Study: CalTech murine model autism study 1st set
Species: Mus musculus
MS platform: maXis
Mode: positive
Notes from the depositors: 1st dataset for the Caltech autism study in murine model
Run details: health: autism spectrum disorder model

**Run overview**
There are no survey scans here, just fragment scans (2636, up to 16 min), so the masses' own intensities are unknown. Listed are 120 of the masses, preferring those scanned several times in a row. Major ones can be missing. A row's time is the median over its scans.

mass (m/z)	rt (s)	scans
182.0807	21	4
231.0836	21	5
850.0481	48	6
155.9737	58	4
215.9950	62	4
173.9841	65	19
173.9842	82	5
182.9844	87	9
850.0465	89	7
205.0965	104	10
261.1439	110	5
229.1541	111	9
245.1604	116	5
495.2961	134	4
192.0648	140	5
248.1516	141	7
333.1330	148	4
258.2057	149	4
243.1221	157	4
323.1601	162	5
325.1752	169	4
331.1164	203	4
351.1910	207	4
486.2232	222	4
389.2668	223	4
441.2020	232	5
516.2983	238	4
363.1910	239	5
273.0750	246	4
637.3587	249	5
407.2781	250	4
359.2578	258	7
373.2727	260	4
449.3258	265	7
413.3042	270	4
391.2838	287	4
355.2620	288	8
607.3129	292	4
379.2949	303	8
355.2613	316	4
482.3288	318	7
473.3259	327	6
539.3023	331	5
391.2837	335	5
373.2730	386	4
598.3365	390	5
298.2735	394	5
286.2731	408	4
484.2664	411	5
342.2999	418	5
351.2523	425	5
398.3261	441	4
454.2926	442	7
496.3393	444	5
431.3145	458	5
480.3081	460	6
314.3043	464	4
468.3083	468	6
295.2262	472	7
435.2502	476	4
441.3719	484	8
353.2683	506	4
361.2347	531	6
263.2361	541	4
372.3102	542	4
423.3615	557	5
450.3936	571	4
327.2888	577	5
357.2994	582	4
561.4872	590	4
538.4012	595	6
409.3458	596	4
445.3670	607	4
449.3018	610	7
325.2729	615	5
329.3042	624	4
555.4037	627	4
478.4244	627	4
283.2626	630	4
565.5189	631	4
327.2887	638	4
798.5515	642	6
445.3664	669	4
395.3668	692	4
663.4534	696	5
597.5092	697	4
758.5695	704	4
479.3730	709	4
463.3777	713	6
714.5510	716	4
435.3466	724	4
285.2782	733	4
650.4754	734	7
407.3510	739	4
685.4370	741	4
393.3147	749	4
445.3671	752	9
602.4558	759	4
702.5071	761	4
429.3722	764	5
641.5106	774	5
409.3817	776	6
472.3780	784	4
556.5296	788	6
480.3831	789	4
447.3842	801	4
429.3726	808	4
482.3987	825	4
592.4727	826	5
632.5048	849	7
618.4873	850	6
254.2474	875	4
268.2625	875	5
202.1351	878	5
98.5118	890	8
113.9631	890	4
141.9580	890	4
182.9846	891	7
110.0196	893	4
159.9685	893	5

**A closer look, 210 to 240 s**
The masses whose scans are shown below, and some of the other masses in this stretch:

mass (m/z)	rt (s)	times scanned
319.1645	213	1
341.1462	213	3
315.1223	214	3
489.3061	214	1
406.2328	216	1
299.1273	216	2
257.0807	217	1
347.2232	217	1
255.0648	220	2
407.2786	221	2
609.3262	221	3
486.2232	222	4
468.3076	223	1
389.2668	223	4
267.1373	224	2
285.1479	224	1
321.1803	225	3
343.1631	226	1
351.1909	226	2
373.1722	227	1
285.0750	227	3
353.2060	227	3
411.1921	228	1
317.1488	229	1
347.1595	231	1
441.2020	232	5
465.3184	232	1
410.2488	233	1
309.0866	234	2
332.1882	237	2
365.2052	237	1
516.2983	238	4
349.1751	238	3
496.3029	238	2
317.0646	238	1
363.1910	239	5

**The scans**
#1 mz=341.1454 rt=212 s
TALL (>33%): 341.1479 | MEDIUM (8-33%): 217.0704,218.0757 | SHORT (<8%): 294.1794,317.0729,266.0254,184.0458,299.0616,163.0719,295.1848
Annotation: Ion formula C17H22N2NaO4+; adduct and structure open. This ion alone may not settle the call.

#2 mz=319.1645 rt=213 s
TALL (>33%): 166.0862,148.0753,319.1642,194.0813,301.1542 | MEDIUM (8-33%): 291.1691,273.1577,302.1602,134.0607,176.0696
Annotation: Ion C17H23N2O4+, likely [M+H]+ of C17H22N2O4; structure open.
Peak assignments: m/z 148.0753 C9H10NO+; m/z 166.0862 C9H12NO2+; m/z 176.0696 C10H10NO2+; m/z 194.0813 C10H12NO3+; m/z 273.1577 C16H21N2O2+ (CH2O2 lost); m/z 291.1691 C16H23N2O3+ (CO lost); m/z 301.1542 C17H21N2O3+ (H2O lost); m/z 319.1642 precursor

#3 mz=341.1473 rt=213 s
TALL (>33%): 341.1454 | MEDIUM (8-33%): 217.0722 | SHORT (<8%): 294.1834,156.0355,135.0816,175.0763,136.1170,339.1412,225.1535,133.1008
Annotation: Comes out with scan 2, and the two masses fit one molecule, C17H22N2O4, as [M+H]+ there and [M+Na]+ here. The ion is then C17H22N2NaO4+.

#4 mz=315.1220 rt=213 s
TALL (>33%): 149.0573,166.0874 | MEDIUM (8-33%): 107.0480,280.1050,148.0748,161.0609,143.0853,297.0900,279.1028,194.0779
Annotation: Tentative composition C18H19O5+. Much of the strong signal is not assigned to this ion.

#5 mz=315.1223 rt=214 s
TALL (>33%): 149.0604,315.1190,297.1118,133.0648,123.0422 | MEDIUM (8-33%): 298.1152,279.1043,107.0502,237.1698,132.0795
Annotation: Neutral losses: H2O to 297.1118.

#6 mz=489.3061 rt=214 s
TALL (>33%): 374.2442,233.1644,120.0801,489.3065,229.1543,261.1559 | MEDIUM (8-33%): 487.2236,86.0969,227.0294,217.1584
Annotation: Ion C26H41N4O5+, likely [M+H]+ of C26H40N4O5; structure open.
Peak assignments: m/z 86.0969 C5H12N+; m/z 120.0801 C8H10N+; m/z 217.1584 C15H21O+; m/z 229.1543 C11H21N2O3+; m/z 233.1644 C14H21N2O+; m/z 261.1559 C10H21N4O4+; m/z 489.3065 precursor

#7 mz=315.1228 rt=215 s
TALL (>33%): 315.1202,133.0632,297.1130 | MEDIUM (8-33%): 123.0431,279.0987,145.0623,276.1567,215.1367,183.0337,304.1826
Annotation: Neutral losses: H2O to 297.1130.

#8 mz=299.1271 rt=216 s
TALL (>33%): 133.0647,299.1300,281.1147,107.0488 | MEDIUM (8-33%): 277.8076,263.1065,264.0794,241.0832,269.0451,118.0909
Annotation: Neutral losses: 2 H2O to 263.1065. Low-mass fragments fit 107.0488 C7H7O+.

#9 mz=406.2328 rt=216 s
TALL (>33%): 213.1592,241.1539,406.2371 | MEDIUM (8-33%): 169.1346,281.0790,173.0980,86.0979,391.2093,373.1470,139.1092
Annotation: Tentative composition C21H32N3O5+.
Peak assignments: m/z 213.1592 C11H21N2O2+; m/z 241.1539 C12H21N2O3+; m/z 391.2093 C20H29N3O5+•; m/z 406.2371 precursor

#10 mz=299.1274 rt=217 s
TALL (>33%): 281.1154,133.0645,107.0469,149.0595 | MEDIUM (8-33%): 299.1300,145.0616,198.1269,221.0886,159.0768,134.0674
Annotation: Ion formula C18H19O4+; adduct and structure open.
Peak assignments: m/z 133.0645 C9H9O+; m/z 149.0595 C9H9O2+; m/z 281.1154 C18H17O3+ (H2O lost); m/z 299.1300 precursor
Ranked candidates for C18H18O4 [M+H]+: Enterolactone, O=C1OCC(Cc2cccc(O)c2)C1Cc1cccc(O)c1 (0.35); 3,4-bis[(4-hydroxyphenyl)methyl]oxolan-2-one, O=C1OCC(Cc2ccc(O)cc2)C1Cc1ccc(O)cc1 (0.05); other (0.60)

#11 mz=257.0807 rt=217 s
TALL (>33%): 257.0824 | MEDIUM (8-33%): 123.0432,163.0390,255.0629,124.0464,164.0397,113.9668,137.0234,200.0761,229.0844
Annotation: Neutral losses: CO to 229.0844.

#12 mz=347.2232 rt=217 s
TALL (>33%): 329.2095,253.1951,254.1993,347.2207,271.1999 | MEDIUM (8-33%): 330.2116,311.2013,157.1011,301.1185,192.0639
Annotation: Neutral losses: 2 H2O to 311.2013. Low-mass fragments fit 157.1011 C12H13+.

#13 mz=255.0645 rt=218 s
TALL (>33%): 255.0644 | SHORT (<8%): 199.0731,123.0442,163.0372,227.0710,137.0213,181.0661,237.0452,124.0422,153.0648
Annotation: Tentative composition C15H11O4+.

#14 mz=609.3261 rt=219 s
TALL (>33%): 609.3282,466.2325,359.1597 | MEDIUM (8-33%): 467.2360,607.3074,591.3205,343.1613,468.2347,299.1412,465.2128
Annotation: Ion C33H45N4O7+, likely [M+H]+ of C33H44N4O7; structure open. Class: Tetrapyrroles and derivatives. A better scan would help confirm this.
Peak assignments: m/z 299.1412 C22H19O+; m/z 359.1597 C19H23N2O5+; m/z 465.2128 C25H29N4O5+; m/z 466.2325 C26H32N3O5+; m/z 609.3282 precursor

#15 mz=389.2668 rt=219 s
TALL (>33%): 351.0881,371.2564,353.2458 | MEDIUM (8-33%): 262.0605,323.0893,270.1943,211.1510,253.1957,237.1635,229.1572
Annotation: Tentative composition C24H37O4+. Much of the strong signal is not assigned to this ion.

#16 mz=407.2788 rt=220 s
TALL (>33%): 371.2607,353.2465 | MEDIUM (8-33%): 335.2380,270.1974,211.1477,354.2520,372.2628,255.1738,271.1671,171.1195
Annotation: Ion C24H39O5+, likely [M+H]+ of C24H38O5; structure open.

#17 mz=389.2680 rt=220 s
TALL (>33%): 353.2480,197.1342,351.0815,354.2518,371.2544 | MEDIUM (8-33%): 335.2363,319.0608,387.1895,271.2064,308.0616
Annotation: Comes out with scan 16, and together they fit one molecule, C24H38O5, as [M+H]+ there and [M+H-H2O]+ here. So this ion is probably C24H37O4+.

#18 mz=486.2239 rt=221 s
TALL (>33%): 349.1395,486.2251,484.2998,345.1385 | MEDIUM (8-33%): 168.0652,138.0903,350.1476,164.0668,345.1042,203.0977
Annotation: Low-mass fragments fit 168.0652 C8H10NO3+.

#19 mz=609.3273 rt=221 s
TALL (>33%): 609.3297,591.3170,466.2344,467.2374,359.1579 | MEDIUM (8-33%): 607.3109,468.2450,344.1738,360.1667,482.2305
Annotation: Ion C33H45N4O7+, likely [M+H]+ of C33H44N4O7; structure open. Class: Tetrapyrroles and derivatives.
Peak assignments: m/z 344.1738 C22H22N3O+; m/z 359.1579 C19H23N2O5+; m/z 360.1667 C19H24N2O5+•; m/z 482.2305 C31H32NO4+; m/z 591.3170 C33H43N4O6+ (H2O lost); m/z 609.3297 precursor

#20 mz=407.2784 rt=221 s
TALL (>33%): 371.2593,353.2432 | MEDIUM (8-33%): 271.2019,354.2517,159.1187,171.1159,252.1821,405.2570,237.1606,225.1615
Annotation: Ion C24H39O5+, likely [M+H]+ of C24H38O5; structure open. Much of the strong signal is not assigned to this ion.

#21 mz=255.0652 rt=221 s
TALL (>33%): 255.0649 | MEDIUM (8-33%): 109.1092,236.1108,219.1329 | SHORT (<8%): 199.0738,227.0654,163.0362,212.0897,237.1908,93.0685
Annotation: Tentative composition C15H11O4+.

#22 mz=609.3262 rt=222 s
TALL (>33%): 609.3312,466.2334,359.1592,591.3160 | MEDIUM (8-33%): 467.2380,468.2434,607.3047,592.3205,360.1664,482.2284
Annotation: Neutral losses: H2O to 591.3160.

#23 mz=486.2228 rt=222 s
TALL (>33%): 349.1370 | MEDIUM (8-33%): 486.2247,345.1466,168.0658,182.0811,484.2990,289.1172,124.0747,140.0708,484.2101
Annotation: Low-mass fragments fit 168.0658 C8H10NO3+, 140.0708 C7H10NO2+.

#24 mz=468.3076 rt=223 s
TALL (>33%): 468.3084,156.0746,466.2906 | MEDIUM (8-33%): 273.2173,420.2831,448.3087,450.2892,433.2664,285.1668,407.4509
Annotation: Tentative composition C22H47NO7P+. A better scan would help confirm this. Much of the strong signal is not assigned to this ion.

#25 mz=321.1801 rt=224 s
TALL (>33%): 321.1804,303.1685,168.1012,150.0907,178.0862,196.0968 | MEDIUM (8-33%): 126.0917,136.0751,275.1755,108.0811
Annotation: Ion C17H25N2O4+, likely [M+H]+ of C17H24N2O4; structure open.
Peak assignments: m/z 108.0811 C7H10N+; m/z 126.0917 C7H12NO+; m/z 136.0751 C8H10NO+; m/z 150.0907 C9H12NO+; m/z 168.1012 C9H14NO2+; m/z 178.0862 C10H12NO2+; m/z 196.0968 C10H14NO3+; m/z 275.1755 C16H23N2O2+ (CH2O2 lost); m/z 303.1685 C17H23N2O3+ (H2O lost); m/z 321.1804 precursor

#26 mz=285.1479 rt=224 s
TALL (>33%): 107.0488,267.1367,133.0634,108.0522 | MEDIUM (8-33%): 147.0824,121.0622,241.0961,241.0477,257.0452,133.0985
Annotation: Ion formula C18H21O3+; adduct and structure open.

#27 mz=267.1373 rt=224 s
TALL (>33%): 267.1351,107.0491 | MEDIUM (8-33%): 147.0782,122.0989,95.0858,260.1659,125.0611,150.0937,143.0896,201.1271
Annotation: Low-mass fragments fit 107.0491 C7H7O+, 95.0858 C7H11+.

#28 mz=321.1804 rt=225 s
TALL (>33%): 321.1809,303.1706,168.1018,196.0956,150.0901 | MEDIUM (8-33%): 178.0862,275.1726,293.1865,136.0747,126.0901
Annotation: Ion C17H25N2O4+, likely [M+H]+ of C17H24N2O4; structure open.
Peak assignments: m/z 126.0901 C7H12NO+; m/z 136.0747 C8H10NO+; m/z 150.0901 C9H12NO+; m/z 168.1018 C9H14NO2+; m/z 178.0862 C10H12NO2+; m/z 196.0956 C10H14NO3+; m/z 293.1865 C16H25N2O3+ (CO lost); m/z 303.1706 C17H23N2O3+ (H2O lost); m/z 321.1809 precursor

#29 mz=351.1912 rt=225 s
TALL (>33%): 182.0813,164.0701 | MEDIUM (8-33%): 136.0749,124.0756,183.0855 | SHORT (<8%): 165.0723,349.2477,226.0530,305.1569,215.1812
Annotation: Ion C18H27N2O5+, likely [M+H]+ of C18H26N2O5; structure open. A better scan would help confirm this.
Peak assignments: m/z 124.0756 C7H10NO+; m/z 136.0749 C8H10NO+; m/z 164.0701 C9H10NO2+; m/z 182.0813 C9H12NO3+
Ranked candidates for C18H26N2O5 [M+H]+: CN(C)c1ccc(C(=O)OCC(=O)NC2CCCCC(O)C2)cc1O (in silico) (0.11); other (0.89)

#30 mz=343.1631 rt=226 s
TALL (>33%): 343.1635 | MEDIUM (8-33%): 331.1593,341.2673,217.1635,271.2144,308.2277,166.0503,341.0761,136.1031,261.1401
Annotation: Elutes with scan 25, and together they fit one molecule, C17H24N2O4, as [M+H]+ there and [M+Na]+ here. The ion is then C17H24N2NaO4+.

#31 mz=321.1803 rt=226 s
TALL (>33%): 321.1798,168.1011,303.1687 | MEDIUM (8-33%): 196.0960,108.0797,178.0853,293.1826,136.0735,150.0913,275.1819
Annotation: Ion C17H25N2O4+, likely [M+H]+ of C17H24N2O4; structure open.
Peak assignments: m/z 108.0797 C7H10N+; m/z 150.0913 C9H12NO+; m/z 168.1011 C9H14NO2+; m/z 178.0853 C10H12NO2+; m/z 196.0960 C10H14NO3+; m/z 303.1687 C17H23N2O3+ (H2O lost); m/z 321.1798 precursor

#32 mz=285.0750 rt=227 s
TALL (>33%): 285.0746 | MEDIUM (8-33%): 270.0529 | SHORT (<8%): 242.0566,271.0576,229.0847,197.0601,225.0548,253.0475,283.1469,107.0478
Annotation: Neutral losses: CH4O to 253.0475, C2H4O2 to 225.0548.

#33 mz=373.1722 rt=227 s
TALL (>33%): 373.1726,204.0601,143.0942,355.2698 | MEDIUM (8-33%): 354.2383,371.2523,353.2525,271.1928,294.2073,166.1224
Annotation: Elutes with scan 29, and the two masses fit one molecule, C18H26N2O5, as [M+H]+ there and [M+Na]+ here. The ion is then C18H26N2NaO5+.

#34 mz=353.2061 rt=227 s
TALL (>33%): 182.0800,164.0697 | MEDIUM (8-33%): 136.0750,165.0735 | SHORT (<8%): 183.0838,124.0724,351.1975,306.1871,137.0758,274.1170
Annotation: Tentative composition C18H29N2O5+.
Peak assignments: m/z 136.0750 C8H10NO+; m/z 164.0697 C9H10NO2+; m/z 182.0800 C9H12NO3+

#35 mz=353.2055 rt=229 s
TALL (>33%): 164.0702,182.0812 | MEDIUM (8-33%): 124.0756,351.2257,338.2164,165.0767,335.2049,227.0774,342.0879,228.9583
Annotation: Tentative composition C18H29N2O5+. A better scan would help confirm this.
Peak assignments: m/z 124.0756 C7H10NO+; m/z 164.0702 C9H10NO2+; m/z 182.0812 C9H12NO3+

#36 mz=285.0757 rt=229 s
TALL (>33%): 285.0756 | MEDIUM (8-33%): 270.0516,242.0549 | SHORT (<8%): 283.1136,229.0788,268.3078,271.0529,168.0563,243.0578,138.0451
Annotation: Tentative composition C16H13O5+.

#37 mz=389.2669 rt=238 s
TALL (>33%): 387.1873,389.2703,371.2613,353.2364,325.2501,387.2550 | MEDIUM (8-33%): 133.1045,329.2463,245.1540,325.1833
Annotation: This mass peaks at the same time as that of scan 16, and the two masses fit one molecule, C24H38O5, as [M+H]+ there and [M+H-H2O]+ here. Without that clue: Neutral losses: C2H4O2 to 329.2463, CH2O2 + H2O to 325.2501.

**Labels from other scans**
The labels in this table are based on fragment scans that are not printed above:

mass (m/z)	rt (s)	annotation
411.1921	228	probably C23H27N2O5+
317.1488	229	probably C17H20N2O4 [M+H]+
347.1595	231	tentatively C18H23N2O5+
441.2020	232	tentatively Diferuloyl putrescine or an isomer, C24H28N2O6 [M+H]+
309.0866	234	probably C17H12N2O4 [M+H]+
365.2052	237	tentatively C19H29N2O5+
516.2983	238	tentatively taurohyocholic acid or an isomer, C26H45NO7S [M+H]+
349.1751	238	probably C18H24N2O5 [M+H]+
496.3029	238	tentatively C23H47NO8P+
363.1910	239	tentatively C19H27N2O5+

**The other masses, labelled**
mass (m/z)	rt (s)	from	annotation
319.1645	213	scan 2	probably C17H22N2O4 [M+H]+
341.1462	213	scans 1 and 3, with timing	probably [M+Na]+ of the molecule that gives 319.1645 (C17H22N2O4)
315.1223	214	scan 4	tentatively C18H19O5+ (the spectrum may be mixed)
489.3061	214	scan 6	probably C26H40N4O5 [M+H]+
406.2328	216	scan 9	tentatively C21H32N3O5+
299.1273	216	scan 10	C18H19O4+
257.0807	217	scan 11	unknown
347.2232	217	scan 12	unknown
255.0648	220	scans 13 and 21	tentatively C15H11O4+
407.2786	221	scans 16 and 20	probably C24H38O5 [M+H]+
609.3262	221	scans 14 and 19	probably C33H44N4O7 [M+H]+
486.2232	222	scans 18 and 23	unknown
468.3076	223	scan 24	tentatively C22H47NO7P+ (the spectrum may be mixed)
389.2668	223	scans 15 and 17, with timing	probably [M+H-H2O]+ of the molecule that gives 407.2786 (C24H38O5)
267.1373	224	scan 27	unknown
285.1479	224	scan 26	probably C18H21O3+
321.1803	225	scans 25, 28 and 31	probably C17H24N2O4 [M+H]+
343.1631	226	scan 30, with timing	probably [M+Na]+ of the molecule that gives 321.1803 (C17H24N2O4)
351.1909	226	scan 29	probably C18H26N2O5 [M+H]+
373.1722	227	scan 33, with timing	probably [M+Na]+ of the molecule that gives 351.1909 (C18H26N2O5)
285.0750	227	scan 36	tentatively C16H13O5+
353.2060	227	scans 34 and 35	tentatively C18H29N2O5+
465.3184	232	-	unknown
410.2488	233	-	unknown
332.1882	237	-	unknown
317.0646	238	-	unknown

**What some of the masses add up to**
- At 213 s, 2 masses probably come from one molecule, C17H22N2O4: 319.1645 [M+H]+ and 341.1462 [M+Na]+.
- At 221 s, 2 masses probably come from one molecule, C24H38O5: 407.2786 [M+H]+ and 389.2668 [M+H-H2O]+.
- At 225 s, 2 masses probably come from one molecule, C17H24N2O4: 321.1803 [M+H]+ and 343.1631 [M+Na]+.
- At 226 s, 2 masses probably come from one molecule, C18H26N2O5: 351.1909 [M+H]+ and 373.1722 [M+Na]+.